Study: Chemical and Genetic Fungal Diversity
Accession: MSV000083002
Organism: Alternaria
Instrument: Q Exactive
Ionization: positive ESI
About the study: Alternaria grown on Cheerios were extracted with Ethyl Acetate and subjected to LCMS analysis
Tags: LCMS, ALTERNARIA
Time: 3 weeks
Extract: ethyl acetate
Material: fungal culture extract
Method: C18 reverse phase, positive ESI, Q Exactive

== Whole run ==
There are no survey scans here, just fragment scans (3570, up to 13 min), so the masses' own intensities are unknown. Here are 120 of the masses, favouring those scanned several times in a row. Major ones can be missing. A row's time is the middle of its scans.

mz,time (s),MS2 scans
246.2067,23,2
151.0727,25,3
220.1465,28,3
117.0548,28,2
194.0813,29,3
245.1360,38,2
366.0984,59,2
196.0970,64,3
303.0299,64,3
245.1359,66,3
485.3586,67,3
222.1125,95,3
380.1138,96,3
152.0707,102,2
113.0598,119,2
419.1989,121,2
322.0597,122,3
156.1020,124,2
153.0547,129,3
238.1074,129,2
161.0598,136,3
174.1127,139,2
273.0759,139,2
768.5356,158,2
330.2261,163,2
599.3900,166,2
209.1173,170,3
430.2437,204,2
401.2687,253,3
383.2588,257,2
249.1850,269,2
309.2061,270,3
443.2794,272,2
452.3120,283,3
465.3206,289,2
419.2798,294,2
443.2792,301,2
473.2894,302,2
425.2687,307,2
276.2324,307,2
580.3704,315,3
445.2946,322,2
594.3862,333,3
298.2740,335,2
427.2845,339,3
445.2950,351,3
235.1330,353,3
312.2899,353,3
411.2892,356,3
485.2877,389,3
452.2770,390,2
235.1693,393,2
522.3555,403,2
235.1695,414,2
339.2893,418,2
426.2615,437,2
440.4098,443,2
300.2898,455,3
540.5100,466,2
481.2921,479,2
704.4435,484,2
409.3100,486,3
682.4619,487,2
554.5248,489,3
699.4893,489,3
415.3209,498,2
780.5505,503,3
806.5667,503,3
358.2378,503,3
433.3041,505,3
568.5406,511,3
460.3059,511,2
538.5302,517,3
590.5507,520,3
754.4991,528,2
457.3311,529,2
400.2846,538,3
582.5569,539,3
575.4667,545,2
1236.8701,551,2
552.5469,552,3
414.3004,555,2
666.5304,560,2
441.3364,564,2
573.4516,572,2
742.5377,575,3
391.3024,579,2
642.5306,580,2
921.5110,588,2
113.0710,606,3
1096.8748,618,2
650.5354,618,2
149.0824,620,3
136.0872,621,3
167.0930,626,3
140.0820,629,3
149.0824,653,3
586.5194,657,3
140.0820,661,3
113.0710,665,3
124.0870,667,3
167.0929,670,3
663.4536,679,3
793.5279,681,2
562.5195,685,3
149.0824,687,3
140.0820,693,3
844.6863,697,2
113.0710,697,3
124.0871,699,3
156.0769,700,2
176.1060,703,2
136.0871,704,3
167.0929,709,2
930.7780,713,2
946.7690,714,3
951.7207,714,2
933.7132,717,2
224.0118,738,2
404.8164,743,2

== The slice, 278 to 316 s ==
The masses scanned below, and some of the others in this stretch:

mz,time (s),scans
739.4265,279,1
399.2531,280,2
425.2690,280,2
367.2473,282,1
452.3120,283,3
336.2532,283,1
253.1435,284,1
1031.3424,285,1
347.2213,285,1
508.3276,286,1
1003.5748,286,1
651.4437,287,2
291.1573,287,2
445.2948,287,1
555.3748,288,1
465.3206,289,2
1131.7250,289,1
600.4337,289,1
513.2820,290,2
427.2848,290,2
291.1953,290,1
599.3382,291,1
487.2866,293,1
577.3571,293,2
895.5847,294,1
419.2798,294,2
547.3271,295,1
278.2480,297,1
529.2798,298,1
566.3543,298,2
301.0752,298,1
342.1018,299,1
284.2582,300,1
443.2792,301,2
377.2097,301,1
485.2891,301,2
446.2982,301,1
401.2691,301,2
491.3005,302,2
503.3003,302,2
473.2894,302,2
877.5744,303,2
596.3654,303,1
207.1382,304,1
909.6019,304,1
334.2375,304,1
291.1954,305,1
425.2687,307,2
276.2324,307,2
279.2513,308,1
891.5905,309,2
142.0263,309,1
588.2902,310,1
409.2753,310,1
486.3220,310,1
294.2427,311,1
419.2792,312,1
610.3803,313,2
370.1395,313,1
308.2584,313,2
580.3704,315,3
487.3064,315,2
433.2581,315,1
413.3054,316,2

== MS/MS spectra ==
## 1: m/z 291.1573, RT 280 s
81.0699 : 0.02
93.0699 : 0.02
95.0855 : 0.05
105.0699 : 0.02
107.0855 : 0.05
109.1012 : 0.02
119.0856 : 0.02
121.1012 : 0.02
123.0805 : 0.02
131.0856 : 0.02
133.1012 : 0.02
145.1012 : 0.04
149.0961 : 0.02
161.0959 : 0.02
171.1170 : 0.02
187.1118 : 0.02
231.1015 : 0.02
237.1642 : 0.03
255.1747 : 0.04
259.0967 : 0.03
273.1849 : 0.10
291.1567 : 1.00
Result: Tentative composition C15H24NaO4+. Another ion of the same compound would help confirm this. (p = 0.82).
Assigned peaks: m/z 81.0699 C6H9+ | m/z 93.0699 C7H9+ | m/z 95.0855 C7H11+ | m/z 105.0699 C8H9+ | m/z 107.0855 C8H11+ | m/z 109.1012 C8H13+ | m/z 119.0856 C9H11+ | m/z 123.0805 C8H11O+ | m/z 131.0856 C10H11+ | m/z 133.1012 C10H13+ | m/z 145.1012 C11H13+ | m/z 149.0961 C10H13O+ | m/z 161.0959 C11H13O+ | m/z 171.1170 C13H15+ | m/z 187.1118 C13H15O+ | m/z 291.1567 precursor

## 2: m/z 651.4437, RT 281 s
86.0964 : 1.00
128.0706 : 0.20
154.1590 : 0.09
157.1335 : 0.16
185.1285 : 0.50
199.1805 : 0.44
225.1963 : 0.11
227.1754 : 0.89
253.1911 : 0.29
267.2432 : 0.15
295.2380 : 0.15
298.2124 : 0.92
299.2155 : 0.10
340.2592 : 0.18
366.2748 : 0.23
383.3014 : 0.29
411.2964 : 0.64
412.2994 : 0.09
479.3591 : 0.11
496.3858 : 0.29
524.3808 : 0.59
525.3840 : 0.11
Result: Likely formula C33H58N6O7 ([M+H]+, ion C33H59N6O7+). (p = 0.80).
Assigned peaks: m/z 86.0964 C5H12N+ | m/z 128.0706 C6H10NO2+ | m/z 154.1590 C10H20N+ | m/z 157.1335 C8H17N2O+ | m/z 185.1285 C9H17N2O2+ | m/z 199.1805 C11H23N2O+ | m/z 225.1963 C13H25N2O+ | m/z 227.1754 C12H23N2O2+ | m/z 253.1911 C14H25N2O2+ | m/z 267.2432 C16H31N2O+ | m/z 295.2380 C17H31N2O2+ | m/z 298.2124 C15H28N3O3+ | m/z 340.2592 C18H34N3O3+ | m/z 366.2748 C20H36N3O3+ | m/z 383.3014 C20H39N4O3+ | m/z 411.2964 C21H39N4O4+ | m/z 479.3591 C26H47N4O4+ | m/z 496.3858 C26H50N5O4+ | m/z 524.3808 C27H50N5O5+

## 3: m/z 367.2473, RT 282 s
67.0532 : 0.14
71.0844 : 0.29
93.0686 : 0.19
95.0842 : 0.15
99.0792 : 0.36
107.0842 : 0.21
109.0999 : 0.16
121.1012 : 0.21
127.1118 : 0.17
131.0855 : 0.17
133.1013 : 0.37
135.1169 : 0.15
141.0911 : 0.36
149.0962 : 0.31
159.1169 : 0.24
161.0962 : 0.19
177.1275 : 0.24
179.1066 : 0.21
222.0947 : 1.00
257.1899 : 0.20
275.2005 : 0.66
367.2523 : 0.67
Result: Small ions: 159.1169 C12H15+, 149.0962 C10H13O+, 141.0911 C8H13O2+, 135.1169 C10H15+, 133.1013 C10H13+, 131.0855 C10H11+, 127.1118 C8H15O+. No formula scored well. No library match.

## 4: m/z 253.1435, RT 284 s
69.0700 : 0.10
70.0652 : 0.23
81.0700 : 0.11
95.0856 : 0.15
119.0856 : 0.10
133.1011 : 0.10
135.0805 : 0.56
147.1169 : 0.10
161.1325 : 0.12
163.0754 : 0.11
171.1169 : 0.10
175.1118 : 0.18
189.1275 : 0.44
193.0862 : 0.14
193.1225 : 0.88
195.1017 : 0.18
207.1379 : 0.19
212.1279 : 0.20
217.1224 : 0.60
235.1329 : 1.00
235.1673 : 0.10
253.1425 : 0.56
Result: Neutral losses: H2O to 235.1329, 2 H2O to 217.1224, C2H4O2 to 193.1225, CH2O2 + H2O to 189.1275. Small ions: 161.1325 C12H17+, 147.1169 C11H15+, 135.0805 C9H11O+, 133.1011 C10H13+, 119.0856 C9H11+, 95.0856 C7H11+, 81.0700 C6H9+, 70.0652 C4H8N+, 69.0700 C5H9+. Often a marker: 70.0652 (proline immonium); isomers are possible. No formula scored well. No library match.

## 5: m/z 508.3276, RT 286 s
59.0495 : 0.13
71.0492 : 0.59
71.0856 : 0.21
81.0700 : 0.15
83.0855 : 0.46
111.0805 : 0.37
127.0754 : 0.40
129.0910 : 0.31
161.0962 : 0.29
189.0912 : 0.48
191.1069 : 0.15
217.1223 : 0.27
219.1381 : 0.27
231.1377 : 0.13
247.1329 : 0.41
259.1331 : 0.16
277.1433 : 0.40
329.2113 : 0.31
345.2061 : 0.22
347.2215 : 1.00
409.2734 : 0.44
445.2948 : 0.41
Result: Likely formula C28H42O7 ([M+NH4]+, ion C28H46NO7+). (p = 0.83).
Assigned peaks: m/z 59.0495 C3H7O+ | m/z 71.0492 C4H7O+ | m/z 71.0856 C5H11+ | m/z 81.0700 C6H9+ | m/z 83.0855 C6H11+ | m/z 111.0805 C7H11O+ | m/z 127.0754 C7H11O2+ | m/z 129.0910 C7H13O2+ | m/z 161.0962 C11H13O+ | m/z 189.0912 C12H13O2+ | m/z 191.1069 C12H15O2+ | m/z 217.1223 C14H17O2+ | m/z 219.1381 C14H19O2+ | m/z 231.1377 C15H19O2+ | m/z 247.1329 C15H19O3+ | m/z 259.1331 C16H19O3+ | m/z 277.1433 C16H21O4+ | m/z 329.2113 C21H29O3+ | m/z 345.2061 C21H29O4+ | m/z 347.2215 C21H31O4+ | m/z 409.2734 C27H37O3+ | m/z 445.2948 C27H41O5+

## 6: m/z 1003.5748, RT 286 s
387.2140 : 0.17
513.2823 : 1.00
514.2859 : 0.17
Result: Appears at about the same time as scan 5, and the two masses fit one molecule, C28H42O7, as [M+NH4]+ there and [2M+Na]+ here. The ion is then C56H84NaO14+.
Assigned peaks: m/z 387.2140 C21H32NaO5+ | m/z 513.2823 C28H42NaO7+

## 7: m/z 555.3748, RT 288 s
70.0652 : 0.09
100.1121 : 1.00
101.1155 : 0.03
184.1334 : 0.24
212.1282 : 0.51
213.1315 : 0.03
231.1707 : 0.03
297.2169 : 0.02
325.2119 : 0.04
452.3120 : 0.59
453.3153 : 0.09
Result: Likely formula C28H50N4O7 ([M+H]+, ion C28H51N4O7+). (p = 0.86).
Assigned peaks: m/z 70.0652 C4H8N+ | m/z 100.1121 C6H14N+ | m/z 184.1334 C10H18NO2+ | m/z 212.1282 C11H18NO3+ | m/z 325.2119 C17H29N2O4+ | m/z 452.3120 C24H42N3O5+

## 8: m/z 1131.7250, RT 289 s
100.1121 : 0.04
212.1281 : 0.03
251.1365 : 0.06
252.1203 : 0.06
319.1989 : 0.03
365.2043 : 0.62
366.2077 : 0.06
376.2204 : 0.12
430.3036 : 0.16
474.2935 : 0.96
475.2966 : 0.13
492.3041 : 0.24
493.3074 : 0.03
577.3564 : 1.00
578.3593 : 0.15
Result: Elutes with scan 7, and together they fit one molecule, C28H50N4O7, as [M+H]+ there and [2M+Na]+ here. The ion is then C56H100N8NaO14+.
Assigned peaks: m/z 100.1121 C6H14N+

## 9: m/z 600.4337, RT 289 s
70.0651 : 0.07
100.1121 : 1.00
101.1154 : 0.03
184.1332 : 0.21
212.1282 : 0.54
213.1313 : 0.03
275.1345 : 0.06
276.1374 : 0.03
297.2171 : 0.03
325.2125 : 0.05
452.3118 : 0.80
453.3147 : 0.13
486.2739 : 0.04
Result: Likely formula C30H54N4O7 ([M+NH4]+, ion C30H58N5O7+). (p = 0.89).
Assigned peaks: m/z 70.0651 C4H8N+ | m/z 100.1121 C6H14N+ | m/z 184.1332 C10H18NO2+ | m/z 212.1282 C11H18NO3+ | m/z 275.1345 C10H19N4O5+ | m/z 325.2125 C17H29N2O4+ | m/z 452.3118 C24H42N3O5+

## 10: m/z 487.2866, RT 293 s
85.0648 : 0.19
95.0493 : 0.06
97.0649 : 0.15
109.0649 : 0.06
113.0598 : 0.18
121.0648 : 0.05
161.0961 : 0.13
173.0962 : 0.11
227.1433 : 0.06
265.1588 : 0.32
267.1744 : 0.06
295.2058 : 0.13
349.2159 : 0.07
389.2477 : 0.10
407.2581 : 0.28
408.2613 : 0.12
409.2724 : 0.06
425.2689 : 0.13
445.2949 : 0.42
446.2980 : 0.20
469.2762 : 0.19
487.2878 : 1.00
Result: Neutral losses: H2O to 469.2762. Small ions: 121.0648 C8H9O+, 113.0598 C6H9O2+, 109.0649 C7H9O+, 97.0649 C6H9O+, 95.0493 C6H7O+, 85.0648 C5H9O+. No formula scored well. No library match.

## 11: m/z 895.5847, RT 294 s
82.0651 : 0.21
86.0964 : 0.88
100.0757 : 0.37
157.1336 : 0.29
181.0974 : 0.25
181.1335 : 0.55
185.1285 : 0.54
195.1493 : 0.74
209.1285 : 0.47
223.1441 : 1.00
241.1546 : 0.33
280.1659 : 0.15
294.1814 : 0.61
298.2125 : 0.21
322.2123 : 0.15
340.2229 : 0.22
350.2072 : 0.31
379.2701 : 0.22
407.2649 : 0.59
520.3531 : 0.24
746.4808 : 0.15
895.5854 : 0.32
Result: Small ions: 157.1336 C8H17N2O+, 100.0757 C5H10NO+, 86.0964 C5H12N+, 82.0651 C5H8N+. Often a marker: 86.0964 (leucine or isoleucine immonium); isomers are possible. No formula scored well. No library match.

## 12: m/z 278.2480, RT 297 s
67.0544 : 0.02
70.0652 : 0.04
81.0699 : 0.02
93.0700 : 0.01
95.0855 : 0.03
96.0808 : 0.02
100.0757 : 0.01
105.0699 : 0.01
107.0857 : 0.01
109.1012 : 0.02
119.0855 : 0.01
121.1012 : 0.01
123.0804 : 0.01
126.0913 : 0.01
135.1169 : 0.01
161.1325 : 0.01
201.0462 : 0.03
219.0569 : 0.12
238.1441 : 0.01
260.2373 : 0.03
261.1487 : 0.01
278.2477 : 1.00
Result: Composition C18H32NO+; not identified further. (p = 0.99).
Assigned peaks: m/z 67.0544 C5H7+ | m/z 70.0652 C4H8N+ | m/z 81.0699 C6H9+ | m/z 93.0700 C7H9+ | m/z 95.0855 C7H11+ | m/z 96.0808 C6H10N+ | m/z 100.0757 C5H10NO+ | m/z 105.0699 C8H9+ | m/z 107.0857 C8H11+ | m/z 109.1012 C8H13+ | m/z 119.0855 C9H11+ | m/z 123.0804 C8H11O+ | m/z 126.0913 C7H12NO+ | m/z 135.1169 C10H15+ | m/z 161.1325 C12H17+ | m/z 260.2373 C18H30N+ | m/z 278.2477 precursor

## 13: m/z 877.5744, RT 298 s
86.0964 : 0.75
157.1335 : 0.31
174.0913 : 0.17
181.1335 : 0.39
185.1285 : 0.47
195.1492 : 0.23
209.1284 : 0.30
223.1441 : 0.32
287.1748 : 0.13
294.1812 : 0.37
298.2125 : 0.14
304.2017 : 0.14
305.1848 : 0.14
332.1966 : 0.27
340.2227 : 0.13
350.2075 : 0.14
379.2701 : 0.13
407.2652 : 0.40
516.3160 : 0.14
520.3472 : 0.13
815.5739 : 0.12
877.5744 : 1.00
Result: Small ions: 157.1335 C8H17N2O+, 86.0964 C5H12N+. Often a marker: 86.0964 (leucine or isoleucine immonium); isomers are possible. No formula scored well. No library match.

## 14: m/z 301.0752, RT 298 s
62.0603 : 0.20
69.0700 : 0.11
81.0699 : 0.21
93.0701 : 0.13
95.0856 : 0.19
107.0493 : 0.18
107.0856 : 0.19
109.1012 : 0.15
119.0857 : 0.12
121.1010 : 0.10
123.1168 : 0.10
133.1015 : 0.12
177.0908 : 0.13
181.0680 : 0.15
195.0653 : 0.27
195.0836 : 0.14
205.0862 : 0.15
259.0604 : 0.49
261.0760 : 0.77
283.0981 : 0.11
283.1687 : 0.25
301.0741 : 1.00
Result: Tentative composition C18H15NaOP+. Another ion of the same compound would help confirm this.

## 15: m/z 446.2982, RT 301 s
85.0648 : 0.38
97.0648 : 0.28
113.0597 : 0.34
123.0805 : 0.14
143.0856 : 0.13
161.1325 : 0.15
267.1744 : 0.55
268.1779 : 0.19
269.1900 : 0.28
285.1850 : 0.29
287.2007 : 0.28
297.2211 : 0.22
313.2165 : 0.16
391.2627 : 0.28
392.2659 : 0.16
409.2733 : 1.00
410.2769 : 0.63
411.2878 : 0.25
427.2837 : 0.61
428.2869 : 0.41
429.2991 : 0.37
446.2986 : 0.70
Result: Likely formula C27H40O5 ([M+H]+, ion C27H41O5+). The selected precursor is its M+1 isotope peak. (p = 0.81)

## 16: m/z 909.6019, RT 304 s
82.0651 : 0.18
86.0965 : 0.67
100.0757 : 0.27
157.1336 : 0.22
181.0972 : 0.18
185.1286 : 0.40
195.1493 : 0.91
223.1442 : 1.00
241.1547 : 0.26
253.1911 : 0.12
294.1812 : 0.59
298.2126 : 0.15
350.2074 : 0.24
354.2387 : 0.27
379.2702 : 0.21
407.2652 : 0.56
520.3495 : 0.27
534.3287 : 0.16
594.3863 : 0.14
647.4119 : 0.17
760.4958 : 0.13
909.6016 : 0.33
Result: Small ions: 157.1336 C8H17N2O+, 100.0757 C5H10NO+, 86.0965 C5H12N+, 82.0651 C5H8N+. Often a marker: 86.0965 (leucine or isoleucine immonium); isomers are possible. No formula scored well. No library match.

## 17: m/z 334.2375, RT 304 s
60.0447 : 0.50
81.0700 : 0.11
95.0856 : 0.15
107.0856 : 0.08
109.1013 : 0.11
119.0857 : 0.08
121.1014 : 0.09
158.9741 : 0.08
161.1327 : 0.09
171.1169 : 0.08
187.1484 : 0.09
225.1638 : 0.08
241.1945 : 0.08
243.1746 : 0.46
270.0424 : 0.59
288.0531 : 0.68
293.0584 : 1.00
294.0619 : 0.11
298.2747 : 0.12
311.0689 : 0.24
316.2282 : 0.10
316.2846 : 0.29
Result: Likely formula C20H31NO3 ([M+H]+, ion C20H32NO3+). Much of the strong signal is not assigned to this ion.

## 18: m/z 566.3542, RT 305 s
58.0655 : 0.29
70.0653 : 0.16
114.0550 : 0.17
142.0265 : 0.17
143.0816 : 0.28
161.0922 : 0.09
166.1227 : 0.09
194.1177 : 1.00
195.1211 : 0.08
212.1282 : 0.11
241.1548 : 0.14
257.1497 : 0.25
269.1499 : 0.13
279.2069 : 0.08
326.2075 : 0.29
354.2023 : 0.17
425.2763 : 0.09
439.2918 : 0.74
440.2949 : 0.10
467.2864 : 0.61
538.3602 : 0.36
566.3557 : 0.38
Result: [M+H]+ of C28H47N5O7; a weak lead is CCC(C)C1NC(=O)C2CCCN2C(=O)C(CC(C)C)OC(=O)CCNC(=O)C(C)NC(=O)C(C(C)C)NC1=O or something close to it. (p = 0.52).
Assigned peaks: m/z 58.0655 C3H8N+ | m/z 70.0653 C4H8N+ | m/z 114.0550 C5H8NO2+ | m/z 143.0816 C6H11N2O2+ | m/z 161.0922 C6H13N2O3+ | m/z 166.1227 C10H16NO+ | m/z 194.1177 C11H16NO2+ | m/z 212.1282 C11H18NO3+ | m/z 241.1548 C12H21N2O3+ | m/z 257.1497 C12H21N2O4+ | m/z 269.1499 C13H21N2O4+ | m/z 279.2069 C16H27N2O2+ | m/z 326.2075 C16H28N3O4+ | m/z 354.2023 C17H28N3O5+ | m/z 425.2763 C21H37N4O5+ | m/z 439.2918 C22H39N4O5+ | m/z 467.2864 C23H39N4O6+ | m/z 538.3602 C27H48N5O6+ | m/z 566.3557 precursor

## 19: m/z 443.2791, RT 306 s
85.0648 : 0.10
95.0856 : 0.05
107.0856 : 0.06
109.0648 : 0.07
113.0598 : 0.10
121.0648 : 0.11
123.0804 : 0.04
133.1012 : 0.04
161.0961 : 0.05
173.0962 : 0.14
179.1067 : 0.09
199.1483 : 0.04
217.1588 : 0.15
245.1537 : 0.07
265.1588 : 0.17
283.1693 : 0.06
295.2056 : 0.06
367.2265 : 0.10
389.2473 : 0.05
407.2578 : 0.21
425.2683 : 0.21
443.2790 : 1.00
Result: Composition C27H39O5+; not identified further. (p = 1.00).
Assigned peaks: m/z 85.0648 C5H9O+ | m/z 95.0856 C7H11+ | m/z 107.0856 C8H11+ | m/z 109.0648 C7H9O+ | m/z 113.0598 C6H9O2+ | m/z 121.0648 C8H9O+ | m/z 123.0804 C8H11O+ | m/z 133.1012 C10H13+ | m/z 161.0961 C11H13O+ | m/z 173.0962 C12H13O+ | m/z 179.1067 C11H15O2+ | m/z 199.1483 C15H19+ | m/z 217.1588 C15H21O+ | m/z 245.1537 C16H21O2+ | m/z 265.1588 C19H21O+ | m/z 283.1693 C19H23O2+ | m/z 295.2056 C21H27O+ | m/z 367.2265 C24H31O3+ | m/z 389.2473 C27H33O2+ | m/z 407.2578 C27H35O3+ | m/z 425.2683 C27H37O4+ | m/z 443.2790 precursor

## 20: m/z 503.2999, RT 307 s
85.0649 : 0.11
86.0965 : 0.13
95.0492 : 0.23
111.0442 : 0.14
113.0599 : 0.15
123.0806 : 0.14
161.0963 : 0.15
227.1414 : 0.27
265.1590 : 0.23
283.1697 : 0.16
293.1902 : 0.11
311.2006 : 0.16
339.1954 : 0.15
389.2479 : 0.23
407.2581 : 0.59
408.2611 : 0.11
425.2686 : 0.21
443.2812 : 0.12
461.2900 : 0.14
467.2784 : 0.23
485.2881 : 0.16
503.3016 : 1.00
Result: Neutral losses: 2 H2O to 467.2784, C2H2O to 461.2900. Small ions: 123.0806 C8H11O+, 113.0599 C6H9O2+, 111.0442 C6H7O2+, 95.0492 C6H7O+, 86.0965 C5H12N+, 85.0649 C5H9O+. Often a marker: 86.0965 (leucine or isoleucine immonium); isomers are possible. No formula scored well. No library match.

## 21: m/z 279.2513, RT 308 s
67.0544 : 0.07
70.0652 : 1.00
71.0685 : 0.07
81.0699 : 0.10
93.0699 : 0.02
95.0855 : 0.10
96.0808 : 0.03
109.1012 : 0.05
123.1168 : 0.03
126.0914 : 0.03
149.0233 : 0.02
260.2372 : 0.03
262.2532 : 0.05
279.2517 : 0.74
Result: Small ions: 70.0652 C4H8N+, 67.0544 C5H7+. Often a marker: 70.0652 (proline immonium); isomers are possible. No formula scored well. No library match.

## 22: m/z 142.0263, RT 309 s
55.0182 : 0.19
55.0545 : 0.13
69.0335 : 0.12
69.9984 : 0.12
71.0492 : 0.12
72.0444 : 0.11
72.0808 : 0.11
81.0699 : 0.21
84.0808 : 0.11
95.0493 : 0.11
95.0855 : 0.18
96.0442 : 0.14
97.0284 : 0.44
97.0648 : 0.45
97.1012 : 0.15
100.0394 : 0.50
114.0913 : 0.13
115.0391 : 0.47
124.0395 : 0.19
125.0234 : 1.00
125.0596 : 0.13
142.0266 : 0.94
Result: Small ions: 125.0234 C6H5O3+, 97.0284 C5H5O2+, 69.0335 C4H5O+. No formula scored well. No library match.

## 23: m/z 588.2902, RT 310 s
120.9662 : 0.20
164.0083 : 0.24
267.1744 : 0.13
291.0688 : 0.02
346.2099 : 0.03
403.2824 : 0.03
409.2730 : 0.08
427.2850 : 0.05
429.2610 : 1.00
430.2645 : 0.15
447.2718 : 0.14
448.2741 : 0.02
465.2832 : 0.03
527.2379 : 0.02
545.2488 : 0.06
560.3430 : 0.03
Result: Likely formula C26H48NO10P ([M+Na]+, ion C26H48NNaO10P+). (p = 0.77).
Assigned peaks: m/z 164.0083 C2H8NNaO4P+ | m/z 267.1744 C19H23O+ | m/z 447.2718 C24H40NaO6+ | m/z 545.2488 C24H43NaO10P+

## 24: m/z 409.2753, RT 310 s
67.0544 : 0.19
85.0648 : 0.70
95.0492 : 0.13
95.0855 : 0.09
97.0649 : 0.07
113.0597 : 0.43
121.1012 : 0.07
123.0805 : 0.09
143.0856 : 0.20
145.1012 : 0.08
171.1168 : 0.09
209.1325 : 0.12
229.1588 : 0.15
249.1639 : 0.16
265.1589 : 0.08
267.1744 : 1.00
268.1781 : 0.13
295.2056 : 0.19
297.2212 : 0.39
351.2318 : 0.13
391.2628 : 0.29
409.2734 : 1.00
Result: Tentative composition C27H37O3+. (p = 0.55).
Assigned peaks: m/z 67.0544 C5H7+ | m/z 85.0648 C5H9O+ | m/z 95.0492 C6H7O+ | m/z 95.0855 C7H11+ | m/z 97.0649 C6H9O+ | m/z 113.0597 C6H9O2+ | m/z 123.0805 C8H11O+ | m/z 143.0856 C11H11+ | m/z 145.1012 C11H13+ | m/z 171.1168 C13H15+ | m/z 209.1325 C16H17+ | m/z 229.1588 C16H21O+ | m/z 249.1639 C19H21+ | m/z 265.1589 C19H21O+ | m/z 267.1744 C19H23O+ | m/z 295.2056 C21H27O+ | m/z 297.2212 C21H29O+ | m/z 351.2318 C24H31O2+ | m/z 391.2628 C27H35O2+ | m/z 409.2734 precursor

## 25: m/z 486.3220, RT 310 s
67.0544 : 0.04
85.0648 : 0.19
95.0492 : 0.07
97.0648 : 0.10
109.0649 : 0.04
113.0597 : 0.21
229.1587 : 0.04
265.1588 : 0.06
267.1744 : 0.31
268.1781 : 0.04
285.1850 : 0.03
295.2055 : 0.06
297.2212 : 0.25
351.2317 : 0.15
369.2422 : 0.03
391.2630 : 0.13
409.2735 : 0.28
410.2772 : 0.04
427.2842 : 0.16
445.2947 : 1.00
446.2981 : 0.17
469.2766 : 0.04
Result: Tentative composition C29H44NO5+. Another ion of the same compound would help confirm this. (p = 0.88).
Assigned peaks: m/z 67.0544 C5H7+ | m/z 85.0648 C5H9O+ | m/z 95.0492 C6H7O+ | m/z 97.0648 C6H9O+ | m/z 113.0597 C6H9O2+ | m/z 265.1588 C19H21O+ | m/z 267.1744 C19H23O+ | m/z 295.2055 C21H27O+ | m/z 297.2212 C21H29O+ | m/z 351.2317 C24H31O2+ | m/z 391.2630 C27H35O2+ | m/z 409.2735 C27H37O3+ | m/z 427.2842 C27H39O4+ | m/z 445.2947 C27H41O5+

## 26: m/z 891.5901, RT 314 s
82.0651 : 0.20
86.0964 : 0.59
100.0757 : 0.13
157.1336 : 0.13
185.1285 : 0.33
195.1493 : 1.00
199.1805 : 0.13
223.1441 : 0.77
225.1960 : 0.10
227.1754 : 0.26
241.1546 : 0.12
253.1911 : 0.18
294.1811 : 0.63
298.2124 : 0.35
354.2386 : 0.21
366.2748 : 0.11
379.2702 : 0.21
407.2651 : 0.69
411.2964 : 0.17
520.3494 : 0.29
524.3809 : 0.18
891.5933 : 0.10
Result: Small ions: 157.1336 C8H17N2O+, 100.0757 C5H10NO+, 86.0964 C5H12N+, 82.0651 C5H8N+. Often a marker: 86.0964 (leucine or isoleucine immonium); isomers are possible. No formula scored well. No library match.

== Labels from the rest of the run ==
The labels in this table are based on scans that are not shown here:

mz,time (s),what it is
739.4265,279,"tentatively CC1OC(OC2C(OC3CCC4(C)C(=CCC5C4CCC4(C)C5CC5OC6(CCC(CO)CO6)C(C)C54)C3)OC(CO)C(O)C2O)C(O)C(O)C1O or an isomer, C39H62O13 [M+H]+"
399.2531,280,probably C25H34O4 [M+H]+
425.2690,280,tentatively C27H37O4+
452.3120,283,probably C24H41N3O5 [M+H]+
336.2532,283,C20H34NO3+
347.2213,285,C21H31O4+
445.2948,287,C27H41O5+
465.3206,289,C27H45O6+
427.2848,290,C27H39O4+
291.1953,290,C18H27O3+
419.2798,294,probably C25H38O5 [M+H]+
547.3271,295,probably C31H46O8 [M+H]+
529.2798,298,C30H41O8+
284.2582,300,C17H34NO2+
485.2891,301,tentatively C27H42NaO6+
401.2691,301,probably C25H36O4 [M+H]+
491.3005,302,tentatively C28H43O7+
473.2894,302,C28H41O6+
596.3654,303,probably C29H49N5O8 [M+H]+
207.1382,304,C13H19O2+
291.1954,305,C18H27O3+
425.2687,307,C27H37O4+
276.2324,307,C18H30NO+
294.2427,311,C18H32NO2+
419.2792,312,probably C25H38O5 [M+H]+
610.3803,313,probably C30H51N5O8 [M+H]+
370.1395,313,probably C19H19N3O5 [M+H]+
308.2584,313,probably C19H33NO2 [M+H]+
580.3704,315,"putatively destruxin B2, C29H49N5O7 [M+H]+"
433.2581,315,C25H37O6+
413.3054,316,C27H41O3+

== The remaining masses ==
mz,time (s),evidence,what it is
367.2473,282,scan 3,no label
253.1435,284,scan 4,no label
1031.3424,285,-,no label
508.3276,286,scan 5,probably C28H42O7 [M+NH4]+
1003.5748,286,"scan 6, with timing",probably [2M+Na]+ of the molecule that gives 508.3276 (C28H42O7)
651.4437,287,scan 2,probably C33H58N6O7 [M+H]+
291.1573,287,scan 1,tentatively C15H24NaO4+
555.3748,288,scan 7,probably C28H50N4O7 [M+H]+
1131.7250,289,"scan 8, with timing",probably [2M+Na]+ of the molecule that gives 555.3748 (C28H50N4O7)
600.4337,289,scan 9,probably C30H54N4O7 [M+NH4]+
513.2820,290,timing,probably [M+Na]+ of the molecule that gives 508.3276 (C28H42O7)
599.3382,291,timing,probably [M+2Na-H]+ of the molecule that gives 555.3748 (C28H50N4O7)
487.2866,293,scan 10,no label
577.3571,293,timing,probably [M+Na]+ of the molecule that gives 555.3748 (C28H50N4O7)
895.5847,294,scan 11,no label
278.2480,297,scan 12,C18H32NO+
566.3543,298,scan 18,"tentatively CCC(C)C1NC(=O)C2CCCN2C(=O)C(CC(C)C)OC(=O)CCNC(=O)C(C)NC(=O)C(C(C)C)NC1=O or an isomer, C28H47N5O7 [M+H]+"
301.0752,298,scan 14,tentatively C18H15NaOP+
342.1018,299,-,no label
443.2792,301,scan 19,C27H39O5+
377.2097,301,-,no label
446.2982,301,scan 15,perhaps an isotope peak of C27H41O5+
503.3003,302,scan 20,no label
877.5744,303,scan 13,no label
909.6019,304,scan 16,no label
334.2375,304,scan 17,probably C20H31NO3 [M+H]+ (the spectrum may be mixed)
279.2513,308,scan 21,no label
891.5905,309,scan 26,no label
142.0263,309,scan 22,no label
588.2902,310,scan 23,probably C26H48NO10P [M+Na]+
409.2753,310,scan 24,tentatively C27H37O3+
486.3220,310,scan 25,tentatively C29H44NO5+
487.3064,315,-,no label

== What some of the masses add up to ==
- At 286 s, 3 masses probably come from one molecule, C28H42O7: 508.3276 [M+NH4]+, 513.2820 [M+Na]+ and 1003.5748 [2M+Na]+.
- At 288 s, 4 masses probably come from one molecule, C28H50N4O7: 555.3748 [M+H]+, 577.3571 [M+Na]+, 599.3382 [M+2Na-H]+ and 1131.7250 [2M+Na]+.